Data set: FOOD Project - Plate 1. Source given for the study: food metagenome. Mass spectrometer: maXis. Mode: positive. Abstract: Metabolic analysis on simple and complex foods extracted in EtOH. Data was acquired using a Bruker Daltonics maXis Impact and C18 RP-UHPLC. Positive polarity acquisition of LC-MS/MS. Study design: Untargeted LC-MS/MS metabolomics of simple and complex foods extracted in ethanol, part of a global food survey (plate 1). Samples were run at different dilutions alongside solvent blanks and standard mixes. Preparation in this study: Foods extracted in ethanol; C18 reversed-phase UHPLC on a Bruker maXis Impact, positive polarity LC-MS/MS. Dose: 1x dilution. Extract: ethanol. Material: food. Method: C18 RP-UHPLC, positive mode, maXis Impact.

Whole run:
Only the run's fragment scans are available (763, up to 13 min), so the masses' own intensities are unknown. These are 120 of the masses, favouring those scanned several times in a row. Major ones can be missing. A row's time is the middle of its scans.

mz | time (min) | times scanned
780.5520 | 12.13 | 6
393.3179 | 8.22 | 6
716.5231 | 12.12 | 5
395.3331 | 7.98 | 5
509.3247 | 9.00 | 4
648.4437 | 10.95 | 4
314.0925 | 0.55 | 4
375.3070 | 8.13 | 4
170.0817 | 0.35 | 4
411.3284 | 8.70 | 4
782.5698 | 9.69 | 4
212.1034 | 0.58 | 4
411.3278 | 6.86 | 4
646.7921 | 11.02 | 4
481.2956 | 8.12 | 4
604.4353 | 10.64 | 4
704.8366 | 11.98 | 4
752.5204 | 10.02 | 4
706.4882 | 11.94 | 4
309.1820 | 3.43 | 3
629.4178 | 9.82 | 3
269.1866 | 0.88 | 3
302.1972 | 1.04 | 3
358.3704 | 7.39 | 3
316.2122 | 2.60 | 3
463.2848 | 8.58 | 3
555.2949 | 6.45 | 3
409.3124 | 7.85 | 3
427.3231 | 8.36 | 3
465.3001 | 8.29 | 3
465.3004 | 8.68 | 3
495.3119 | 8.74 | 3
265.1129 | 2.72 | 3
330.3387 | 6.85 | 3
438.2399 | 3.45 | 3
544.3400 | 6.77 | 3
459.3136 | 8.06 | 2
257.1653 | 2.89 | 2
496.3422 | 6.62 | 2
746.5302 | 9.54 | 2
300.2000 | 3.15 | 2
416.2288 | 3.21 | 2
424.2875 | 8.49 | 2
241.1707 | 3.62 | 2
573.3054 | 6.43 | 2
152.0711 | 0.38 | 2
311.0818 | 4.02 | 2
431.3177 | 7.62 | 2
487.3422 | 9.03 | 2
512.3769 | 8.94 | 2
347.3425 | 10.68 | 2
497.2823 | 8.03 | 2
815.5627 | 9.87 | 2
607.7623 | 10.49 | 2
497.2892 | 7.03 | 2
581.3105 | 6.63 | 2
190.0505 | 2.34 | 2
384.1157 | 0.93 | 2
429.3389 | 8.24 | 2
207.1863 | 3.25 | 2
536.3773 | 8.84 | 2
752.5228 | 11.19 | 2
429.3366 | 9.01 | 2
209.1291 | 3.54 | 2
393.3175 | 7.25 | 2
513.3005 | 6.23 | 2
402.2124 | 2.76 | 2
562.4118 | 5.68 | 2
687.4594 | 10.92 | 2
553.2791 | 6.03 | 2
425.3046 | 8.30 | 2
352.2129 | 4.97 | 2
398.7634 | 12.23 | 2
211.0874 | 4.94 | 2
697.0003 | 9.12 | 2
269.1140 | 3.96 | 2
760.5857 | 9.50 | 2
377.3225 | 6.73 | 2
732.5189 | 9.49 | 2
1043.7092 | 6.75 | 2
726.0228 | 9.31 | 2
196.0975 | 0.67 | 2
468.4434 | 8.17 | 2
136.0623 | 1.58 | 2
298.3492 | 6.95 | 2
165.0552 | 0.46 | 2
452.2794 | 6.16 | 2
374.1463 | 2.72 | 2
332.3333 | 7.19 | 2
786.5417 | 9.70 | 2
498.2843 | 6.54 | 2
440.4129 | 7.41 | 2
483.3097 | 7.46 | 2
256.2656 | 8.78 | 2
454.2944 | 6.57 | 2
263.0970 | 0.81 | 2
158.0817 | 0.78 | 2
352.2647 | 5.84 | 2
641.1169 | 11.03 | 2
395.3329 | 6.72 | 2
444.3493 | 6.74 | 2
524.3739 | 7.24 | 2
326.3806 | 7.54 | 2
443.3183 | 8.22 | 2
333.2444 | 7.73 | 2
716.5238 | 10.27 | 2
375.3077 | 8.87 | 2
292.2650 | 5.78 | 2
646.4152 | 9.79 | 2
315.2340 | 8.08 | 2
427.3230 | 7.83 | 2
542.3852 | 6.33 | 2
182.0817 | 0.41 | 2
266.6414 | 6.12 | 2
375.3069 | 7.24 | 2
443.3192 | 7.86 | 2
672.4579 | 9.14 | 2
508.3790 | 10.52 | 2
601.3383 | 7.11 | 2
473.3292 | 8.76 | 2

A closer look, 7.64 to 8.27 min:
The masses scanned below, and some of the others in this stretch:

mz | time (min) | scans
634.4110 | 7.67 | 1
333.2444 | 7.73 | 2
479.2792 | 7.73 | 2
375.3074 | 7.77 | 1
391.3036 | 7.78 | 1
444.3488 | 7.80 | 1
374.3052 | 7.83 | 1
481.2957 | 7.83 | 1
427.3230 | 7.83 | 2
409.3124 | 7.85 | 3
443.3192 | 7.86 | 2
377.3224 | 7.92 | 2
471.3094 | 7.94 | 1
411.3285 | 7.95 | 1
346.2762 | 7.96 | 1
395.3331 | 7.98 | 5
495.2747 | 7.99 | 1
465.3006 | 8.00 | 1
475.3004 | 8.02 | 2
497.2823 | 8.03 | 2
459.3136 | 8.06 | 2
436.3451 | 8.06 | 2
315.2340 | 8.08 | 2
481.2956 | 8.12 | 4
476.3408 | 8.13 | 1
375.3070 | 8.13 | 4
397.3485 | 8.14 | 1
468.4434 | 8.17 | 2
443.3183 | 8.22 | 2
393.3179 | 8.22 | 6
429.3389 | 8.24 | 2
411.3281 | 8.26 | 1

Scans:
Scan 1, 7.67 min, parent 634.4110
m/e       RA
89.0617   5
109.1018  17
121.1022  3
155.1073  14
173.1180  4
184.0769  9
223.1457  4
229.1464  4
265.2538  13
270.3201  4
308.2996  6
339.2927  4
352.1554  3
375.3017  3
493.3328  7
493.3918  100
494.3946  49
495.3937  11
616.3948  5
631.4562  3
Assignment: Composition C32H61NO9P+; not identified further. Confidence 0.98. Likely class: Glycerophospholipids.
Fragment ions: m/z 493.3918 C30H53O5+ (C2H8NO4P lost) | m/z 493.3328 C25H50O7P+ (C7H11NO2 lost) | m/z 265.2538 C18H33O+ | m/z 184.0769 C12H10NO+ | m/z 173.1180 C9H17O3+ | m/z 155.1073 C9H15O2+ | m/z 109.1018 C8H13+

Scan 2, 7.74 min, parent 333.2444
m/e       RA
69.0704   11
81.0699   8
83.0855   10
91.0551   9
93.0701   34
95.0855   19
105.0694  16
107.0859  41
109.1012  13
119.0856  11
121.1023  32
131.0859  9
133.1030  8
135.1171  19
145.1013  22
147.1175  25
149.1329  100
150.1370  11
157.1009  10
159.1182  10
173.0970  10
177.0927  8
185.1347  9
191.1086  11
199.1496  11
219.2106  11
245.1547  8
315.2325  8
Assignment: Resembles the [M+H]+ spectrum of FA 18:4 ethyl ester (m/z 305.2475); the precursor differs by +CO. 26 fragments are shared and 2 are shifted. That gives C21H32O3 ([M+H]+). The scaffold is a hypothesis.
Fragment ions: m/z 173.0970 C12H13O+ (C9H20O2 lost) | m/z 159.1182 C12H15+ (C9H18O3 lost) | m/z 157.1009 C12H13+ (C9H20O3 lost) | m/z 149.1329 C11H17+ (C10H16O3 lost) | m/z 147.1175 C11H15+ (C10H18O3 lost) | m/z 145.1013 C11H13+ (C10H20O3 lost) | m/z 135.1171 C10H15+ (C11H18O3 lost) | m/z 131.0859 C10H11+ | m/z 121.1023 C9H13+ | m/z 119.0856 C9H11+ | m/z 109.1012 C8H13+ | m/z 107.0859 C8H11+ | m/z 105.0694 C8H9+ | m/z 95.0855 C7H11+ | m/z 93.0701 C7H9+ | m/z 91.0551 C7H7+ | m/z 83.0855 C6H11+ | m/z 81.0699 C6H9+ | m/z 69.0704 C5H9+

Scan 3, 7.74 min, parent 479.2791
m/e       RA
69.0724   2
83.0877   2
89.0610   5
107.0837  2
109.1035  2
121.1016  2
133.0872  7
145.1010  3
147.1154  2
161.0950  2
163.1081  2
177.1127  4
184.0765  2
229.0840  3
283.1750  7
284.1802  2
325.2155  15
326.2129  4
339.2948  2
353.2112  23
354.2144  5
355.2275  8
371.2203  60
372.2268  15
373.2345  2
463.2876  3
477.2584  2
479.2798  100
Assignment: Tentative composition C28H40NaO5+. Confidence 0.68.
Fragment ions: m/z 479.2798 C28H40NaO5+ precursor | m/z 372.2268 C21H33NaO4+• | m/z 371.2203 C21H32NaO4+ (C7H8O lost) | m/z 355.2275 C23H31O3+ (C5H9NaO2 lost) | m/z 229.0840 C12H14NaO3+ | m/z 145.1010 C11H13+

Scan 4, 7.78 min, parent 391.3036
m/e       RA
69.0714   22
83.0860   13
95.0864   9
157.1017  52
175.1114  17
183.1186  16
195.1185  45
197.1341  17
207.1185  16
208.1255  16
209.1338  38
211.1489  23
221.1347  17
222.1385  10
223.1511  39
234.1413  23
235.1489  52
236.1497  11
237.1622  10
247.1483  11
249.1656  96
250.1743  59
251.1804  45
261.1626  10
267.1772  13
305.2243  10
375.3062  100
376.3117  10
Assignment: Small ions: 157.1017 C12H13+, 95.0864 C7H11+, 83.0860 C6H11+. Formula: undetermined. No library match.

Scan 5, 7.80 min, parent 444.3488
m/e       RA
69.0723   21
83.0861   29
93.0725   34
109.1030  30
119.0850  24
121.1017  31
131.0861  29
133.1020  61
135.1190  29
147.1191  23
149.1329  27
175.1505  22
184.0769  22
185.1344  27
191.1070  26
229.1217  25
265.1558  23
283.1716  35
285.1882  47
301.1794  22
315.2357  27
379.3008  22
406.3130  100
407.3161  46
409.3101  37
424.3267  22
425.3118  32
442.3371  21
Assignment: Composition C28H46NO3+; not identified further.

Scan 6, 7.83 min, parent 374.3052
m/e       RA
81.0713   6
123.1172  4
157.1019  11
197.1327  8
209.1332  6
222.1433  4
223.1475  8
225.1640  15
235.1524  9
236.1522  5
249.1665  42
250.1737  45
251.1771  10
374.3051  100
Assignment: Small ions: 157.1019 C12H13+, 123.1172 C9H15+. Formula: undetermined. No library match.

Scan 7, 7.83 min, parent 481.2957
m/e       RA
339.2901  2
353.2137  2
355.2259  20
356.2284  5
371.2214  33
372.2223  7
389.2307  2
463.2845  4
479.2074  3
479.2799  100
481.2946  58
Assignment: Ranked ion formulas (unconfirmed): C22H45N2O7S+ 0.18. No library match.

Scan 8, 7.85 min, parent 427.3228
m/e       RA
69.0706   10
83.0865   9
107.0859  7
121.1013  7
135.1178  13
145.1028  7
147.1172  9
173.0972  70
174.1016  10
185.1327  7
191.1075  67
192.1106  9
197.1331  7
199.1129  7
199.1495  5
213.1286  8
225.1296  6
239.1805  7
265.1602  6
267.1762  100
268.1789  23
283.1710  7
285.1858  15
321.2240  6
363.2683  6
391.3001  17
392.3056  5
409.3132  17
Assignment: Composition C28H43O3+; not identified further. Confidence 0.99. Likely class: Steroids and steroid derivatives.
Fragment ions: m/z 409.3132 C28H41O2+ (H2O lost) | m/z 391.3001 C28H39O+ (2 H2O lost) | m/z 363.2683 C26H35O+ | m/z 285.1858 C19H25O2+ (C9H18O lost) | m/z 283.1710 C19H23O2+ (C9H20O lost) | m/z 267.1762 C19H23O+ (C9H20O2 lost) | m/z 239.1805 C18H23+ (C10H20O3 lost) | m/z 213.1286 C15H17O+ | m/z 199.1495 C15H19+ | m/z 199.1129 C14H15O+ | m/z 197.1331 C15H17+ | m/z 191.1075 C12H15O2+ | m/z 185.1327 C14H17+ | m/z 173.0972 C12H13O+ | m/z 147.1172 C11H15+ | m/z 135.1178 C10H15+ | m/z 121.1013 C9H13+ | m/z 107.0859 C8H11+ | m/z 83.0865 C6H11+ | m/z 69.0706 C5H9+

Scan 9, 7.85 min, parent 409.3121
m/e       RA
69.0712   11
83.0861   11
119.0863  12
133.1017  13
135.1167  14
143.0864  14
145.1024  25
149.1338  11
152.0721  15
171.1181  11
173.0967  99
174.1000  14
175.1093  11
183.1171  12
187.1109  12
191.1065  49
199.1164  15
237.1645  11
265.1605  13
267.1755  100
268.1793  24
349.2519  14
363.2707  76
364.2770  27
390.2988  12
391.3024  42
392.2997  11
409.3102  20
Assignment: Composition C28H41O2+; not identified further. Another ion of the same compound would help confirm this. Confidence 0.96.
Fragment ions: m/z 409.3102 C28H41O2+ precursor | m/z 391.3024 C28H39O+ (H2O lost) | m/z 363.2707 C26H35O+ (C2H6O lost) | m/z 349.2519 C25H33O+ (C3H8O lost) | m/z 267.1755 C19H23O+ (C9H18O lost) | m/z 265.1605 C19H21O+ (C9H20O lost) | m/z 237.1645 C18H21+ (C10H20O2 lost) | m/z 191.1065 C12H15O2+ | m/z 183.1171 C14H15+ | m/z 173.0967 C12H13O+ | m/z 171.1181 C13H15+ | m/z 149.1338 C11H17+ | m/z 145.1024 C11H13+ | m/z 143.0864 C11H11+ | m/z 135.1167 C10H15+ | m/z 133.1017 C10H13+ | m/z 119.0863 C9H11+ | m/z 83.0861 C6H11+

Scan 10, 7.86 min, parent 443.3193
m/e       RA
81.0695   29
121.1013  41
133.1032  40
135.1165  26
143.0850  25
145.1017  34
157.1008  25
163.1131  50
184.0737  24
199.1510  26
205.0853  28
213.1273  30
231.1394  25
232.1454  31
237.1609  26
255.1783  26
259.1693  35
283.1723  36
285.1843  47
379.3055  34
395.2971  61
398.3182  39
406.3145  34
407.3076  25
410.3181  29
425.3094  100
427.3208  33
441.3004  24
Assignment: Neutral losses: H2O to 425.3094. Small ions: 163.1131 C11H15O+, 157.1008 C12H13+, 145.1017 C11H13+, 135.1165 C10H15+, 121.1013 C9H13+, 81.0695 C6H9+. Formula: undetermined. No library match.

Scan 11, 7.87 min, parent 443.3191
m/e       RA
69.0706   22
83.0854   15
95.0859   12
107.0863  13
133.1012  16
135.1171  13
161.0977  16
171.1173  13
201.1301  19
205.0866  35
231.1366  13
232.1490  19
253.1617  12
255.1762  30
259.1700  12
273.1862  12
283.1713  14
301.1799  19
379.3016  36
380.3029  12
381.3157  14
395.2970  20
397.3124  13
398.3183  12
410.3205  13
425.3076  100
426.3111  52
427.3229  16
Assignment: Neutral losses: H2O to 425.3076, CH2O2 to 397.3124, CH2O2 + H2O to 379.3016. Small ions: 171.1173 C13H15+, 135.1171 C10H15+, 133.1012 C10H13+, 107.0863 C8H11+, 95.0859 C7H11+, 83.0854 C6H11+, 69.0706 C5H9+. Formula: undetermined. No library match.

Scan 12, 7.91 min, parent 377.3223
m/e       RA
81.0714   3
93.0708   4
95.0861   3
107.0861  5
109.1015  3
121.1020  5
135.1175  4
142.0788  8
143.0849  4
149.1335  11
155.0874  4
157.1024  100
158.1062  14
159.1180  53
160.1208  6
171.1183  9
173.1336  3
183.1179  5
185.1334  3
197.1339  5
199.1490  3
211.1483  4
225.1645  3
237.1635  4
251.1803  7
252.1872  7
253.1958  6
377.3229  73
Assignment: Tentative composition C28H41+. Confidence 0.75.
Fragment ions: m/z 377.3229 C28H41+ precursor | m/z 253.1958 C19H25+ (C9H16 lost) | m/z 251.1803 C19H23+ (C9H18 lost) | m/z 211.1483 C16H19+ (C12H22 lost) | m/z 197.1339 C15H17+ (C13H24 lost) | m/z 183.1179 C14H15+ (C14H26 lost) | m/z 171.1183 C13H15+ | m/z 159.1180 C12H15+ | m/z 157.1024 C12H13+ | m/z 149.1335 C11H17+ | m/z 121.1020 C9H13+ | m/z 107.0861 C8H11+

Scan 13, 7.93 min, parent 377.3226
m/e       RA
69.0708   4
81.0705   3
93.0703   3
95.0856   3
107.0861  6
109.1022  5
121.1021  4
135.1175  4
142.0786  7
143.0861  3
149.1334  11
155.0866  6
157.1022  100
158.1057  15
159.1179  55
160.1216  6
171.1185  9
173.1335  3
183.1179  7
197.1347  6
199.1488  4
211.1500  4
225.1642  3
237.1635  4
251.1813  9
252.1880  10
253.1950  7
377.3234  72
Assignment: Tentative composition C28H41+. Confidence 0.75.
Fragment ions: m/z 377.3234 C28H41+ precursor | m/z 253.1950 C19H25+ (C9H16 lost) | m/z 252.1880 C19H24+• | m/z 251.1813 C19H23+ (C9H18 lost) | m/z 237.1635 C18H21+ (C10H20 lost) | m/z 183.1179 C14H15+ (C14H26 lost) | m/z 159.1179 C12H15+ | m/z 157.1022 C12H13+ | m/z 155.0866 C12H11+ | m/z 149.1334 C11H17+ | m/z 121.1021 C9H13+ | m/z 109.1022 C8H13+ | m/z 107.0861 C8H11+ | m/z 69.0708 C5H9+

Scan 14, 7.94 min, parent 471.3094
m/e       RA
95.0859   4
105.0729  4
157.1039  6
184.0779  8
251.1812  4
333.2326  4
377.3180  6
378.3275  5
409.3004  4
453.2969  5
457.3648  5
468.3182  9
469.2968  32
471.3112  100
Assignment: Neutral losses: H2O to 453.2969. Small ions: 95.0859 C7H11+. Formula: undetermined. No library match.

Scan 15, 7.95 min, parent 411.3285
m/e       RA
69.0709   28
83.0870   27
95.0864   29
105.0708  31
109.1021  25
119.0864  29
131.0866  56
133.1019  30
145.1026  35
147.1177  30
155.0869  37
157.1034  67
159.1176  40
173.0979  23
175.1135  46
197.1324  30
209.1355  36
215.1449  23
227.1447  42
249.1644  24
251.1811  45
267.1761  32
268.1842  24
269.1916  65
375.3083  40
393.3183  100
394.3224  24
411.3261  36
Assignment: Neutral losses: H2O to 393.3183, 2 H2O to 375.3083. Small ions: 159.1176 C12H15+, 147.1177 C11H15+, 133.1019 C10H13+, 131.0866 C10H11+, 119.0864 C9H11+, 109.1021 C8H13+, 105.0708 C8H9+, 95.0864 C7H11+, 69.0709 C5H9+. Formula: undetermined. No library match.

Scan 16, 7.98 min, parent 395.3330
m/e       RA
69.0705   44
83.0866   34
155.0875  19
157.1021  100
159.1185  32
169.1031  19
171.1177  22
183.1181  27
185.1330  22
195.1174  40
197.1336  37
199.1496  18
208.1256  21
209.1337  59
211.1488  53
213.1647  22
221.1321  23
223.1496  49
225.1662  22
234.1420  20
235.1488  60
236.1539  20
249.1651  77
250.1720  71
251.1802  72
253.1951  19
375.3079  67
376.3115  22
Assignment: Tentative composition C28H43O+. Confidence 0.90. Likely class: Steroids and steroid derivatives. A better scan would help confirm this.
Fragment ions: m/z 253.1951 C19H25+ (C9H18O lost) | m/z 251.1802 C19H23+ (C9H20O lost) | m/z 250.1720 C19H22+• | m/z 223.1496 C17H19+ (C11H24O lost) | m/z 213.1647 C16H21+ (C12H22O lost) | m/z 211.1488 C16H19+ (C12H24O lost) | m/z 209.1337 C16H17+ (C12H26O lost) | m/z 208.1256 C16H16+• | m/z 199.1496 C15H19+ (C13H24O lost) | m/z 197.1336 C15H17+ (C13H26O lost) | m/z 195.1174 C15H15+ | m/z 185.1330 C14H17+ | m/z 183.1181 C14H15+ | m/z 171.1177 C13H15+ | m/z 157.1021 C12H13+ | m/z 83.0866 C6H11+ | m/z 69.0705 C5H9+

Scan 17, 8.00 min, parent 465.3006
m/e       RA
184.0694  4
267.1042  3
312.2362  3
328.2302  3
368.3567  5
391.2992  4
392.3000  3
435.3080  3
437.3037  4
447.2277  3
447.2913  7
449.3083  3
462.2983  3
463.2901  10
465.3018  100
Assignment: Neutral losses: H2O to 447.2913, C2H2O3 to 391.2992. Formula: undetermined. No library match.

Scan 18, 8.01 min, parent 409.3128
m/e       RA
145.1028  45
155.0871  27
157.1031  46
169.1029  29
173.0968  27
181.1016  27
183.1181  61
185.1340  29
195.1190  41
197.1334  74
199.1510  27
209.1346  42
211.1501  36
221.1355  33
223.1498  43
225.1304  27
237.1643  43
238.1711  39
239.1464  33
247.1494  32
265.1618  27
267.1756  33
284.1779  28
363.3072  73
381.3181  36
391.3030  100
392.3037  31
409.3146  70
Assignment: Neutral losses: H2O to 391.3030, CO to 381.3181, CH2O2 to 363.3072. Formula: undetermined. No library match.

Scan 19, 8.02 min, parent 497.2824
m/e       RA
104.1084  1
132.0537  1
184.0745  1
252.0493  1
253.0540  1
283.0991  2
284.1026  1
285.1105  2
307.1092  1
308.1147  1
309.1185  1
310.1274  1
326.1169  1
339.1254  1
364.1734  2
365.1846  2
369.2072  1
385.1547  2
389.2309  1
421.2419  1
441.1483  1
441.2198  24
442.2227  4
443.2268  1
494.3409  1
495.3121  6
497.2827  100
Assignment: Tentative composition C28H43NaO4P+. Another ion of the same compound would help confirm this. Confidence 0.58.
Fragment ions: m/z 497.2827 C28H43NaO4P+ precursor | m/z 441.2198 C24H35NaO4P+ (C4H8 lost) | m/z 385.1547 C20H27NaO4P+ (C8H16 lost) | m/z 365.1846 C18H31NaO4P+ (C10H12 lost)

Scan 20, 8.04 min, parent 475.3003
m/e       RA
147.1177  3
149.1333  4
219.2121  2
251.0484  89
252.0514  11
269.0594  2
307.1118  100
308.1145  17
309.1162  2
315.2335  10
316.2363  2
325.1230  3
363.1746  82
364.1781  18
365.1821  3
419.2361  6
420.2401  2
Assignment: Likely formula C28H43O4P ([M+H]+, ion C28H44O4P+). Confidence 0.89. Likely class: Organic phosphoric acids and derivatives.
Fragment ions: m/z 419.2361 C24H36O4P+ (C4H8 lost) | m/z 363.1746 C20H28O4P+ (C8H16 lost) | m/z 307.1118 C16H20O4P+ (C12H24 lost) | m/z 251.0484 C12H12O4P+ | m/z 149.1333 C11H17+

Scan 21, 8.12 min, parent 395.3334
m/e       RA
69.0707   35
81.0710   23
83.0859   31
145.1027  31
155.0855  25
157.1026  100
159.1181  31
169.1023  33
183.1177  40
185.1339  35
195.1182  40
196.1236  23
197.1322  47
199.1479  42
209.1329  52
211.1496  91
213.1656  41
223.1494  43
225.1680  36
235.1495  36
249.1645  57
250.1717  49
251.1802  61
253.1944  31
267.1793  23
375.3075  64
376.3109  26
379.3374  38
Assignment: Small ions: 169.1023 C13H13+, 159.1181 C12H15+, 155.0855 C12H11+, 83.0859 C6H11+, 81.0710 C6H9+, 69.0707 C5H9+. Formula: undetermined. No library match.

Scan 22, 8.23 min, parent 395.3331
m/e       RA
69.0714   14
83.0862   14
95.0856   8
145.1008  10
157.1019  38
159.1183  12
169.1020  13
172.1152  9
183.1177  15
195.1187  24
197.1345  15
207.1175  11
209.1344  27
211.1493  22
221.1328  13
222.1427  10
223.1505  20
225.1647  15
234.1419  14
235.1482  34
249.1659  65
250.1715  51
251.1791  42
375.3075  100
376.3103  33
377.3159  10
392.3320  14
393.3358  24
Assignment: Small ions: 169.1020 C13H13+, 157.1019 C12H13+, 145.1008 C11H13+, 95.0856 C7H11+, 83.0862 C6H11+. Formula: undetermined. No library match.

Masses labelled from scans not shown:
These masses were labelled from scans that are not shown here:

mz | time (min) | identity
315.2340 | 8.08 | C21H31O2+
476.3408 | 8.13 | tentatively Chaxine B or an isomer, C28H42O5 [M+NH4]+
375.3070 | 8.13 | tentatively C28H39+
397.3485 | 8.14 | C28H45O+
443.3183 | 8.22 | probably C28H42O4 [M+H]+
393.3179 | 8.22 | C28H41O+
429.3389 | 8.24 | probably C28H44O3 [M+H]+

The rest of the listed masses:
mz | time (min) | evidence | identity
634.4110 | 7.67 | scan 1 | C32H61NO9P+
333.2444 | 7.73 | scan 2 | probably C21H32O3 [M+H]+
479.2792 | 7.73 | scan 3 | tentatively C28H40NaO5+
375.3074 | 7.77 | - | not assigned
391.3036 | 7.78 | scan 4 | not assigned
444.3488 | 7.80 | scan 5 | probably C28H46NO3+
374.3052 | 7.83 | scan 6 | not assigned
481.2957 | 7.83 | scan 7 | not assigned
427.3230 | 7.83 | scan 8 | C28H43O3+
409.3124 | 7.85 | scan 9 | probably C28H41O2+
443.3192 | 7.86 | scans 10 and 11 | not assigned
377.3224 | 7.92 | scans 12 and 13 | tentatively C28H41+
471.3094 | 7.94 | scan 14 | not assigned
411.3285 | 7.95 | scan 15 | not assigned
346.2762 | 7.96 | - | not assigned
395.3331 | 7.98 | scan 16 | tentatively C28H43O+
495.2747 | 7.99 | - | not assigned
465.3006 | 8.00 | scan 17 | not assigned
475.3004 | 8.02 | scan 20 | probably C28H43O4P [M+H]+
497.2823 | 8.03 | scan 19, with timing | probably [M+Na]+ of the molecule that gives 475.3004 (C28H43O4P)
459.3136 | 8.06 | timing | probably [M+H]+ of the molecule that gives 476.3408 (tentatively Chaxine B or an isomer)
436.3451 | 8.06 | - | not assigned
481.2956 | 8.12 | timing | probably [M+Na]+ of the molecule that gives 476.3408 (tentatively Chaxine B or an isomer)
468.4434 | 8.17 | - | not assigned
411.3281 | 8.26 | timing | probably [M+H-H2O]+ of the molecule that gives 429.3389 (C28H44O3)

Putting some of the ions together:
- At 8.02 min, 2 masses probably come from one molecule, C28H43O4P: 475.3004 [M+H]+ and 497.2823 [M+Na]+.
- At 8.13 min, 3 masses probably come from one molecule, tentatively Chaxine B or an isomer (C28H42O5): 476.3408 [M+NH4]+, 459.3136 [M+H]+ and 481.2956 [M+Na]+.
- At 8.24 min, 2 masses probably come from one molecule, C28H44O3: 429.3389 [M+H]+ and 411.3281 [M+H-H2O]+.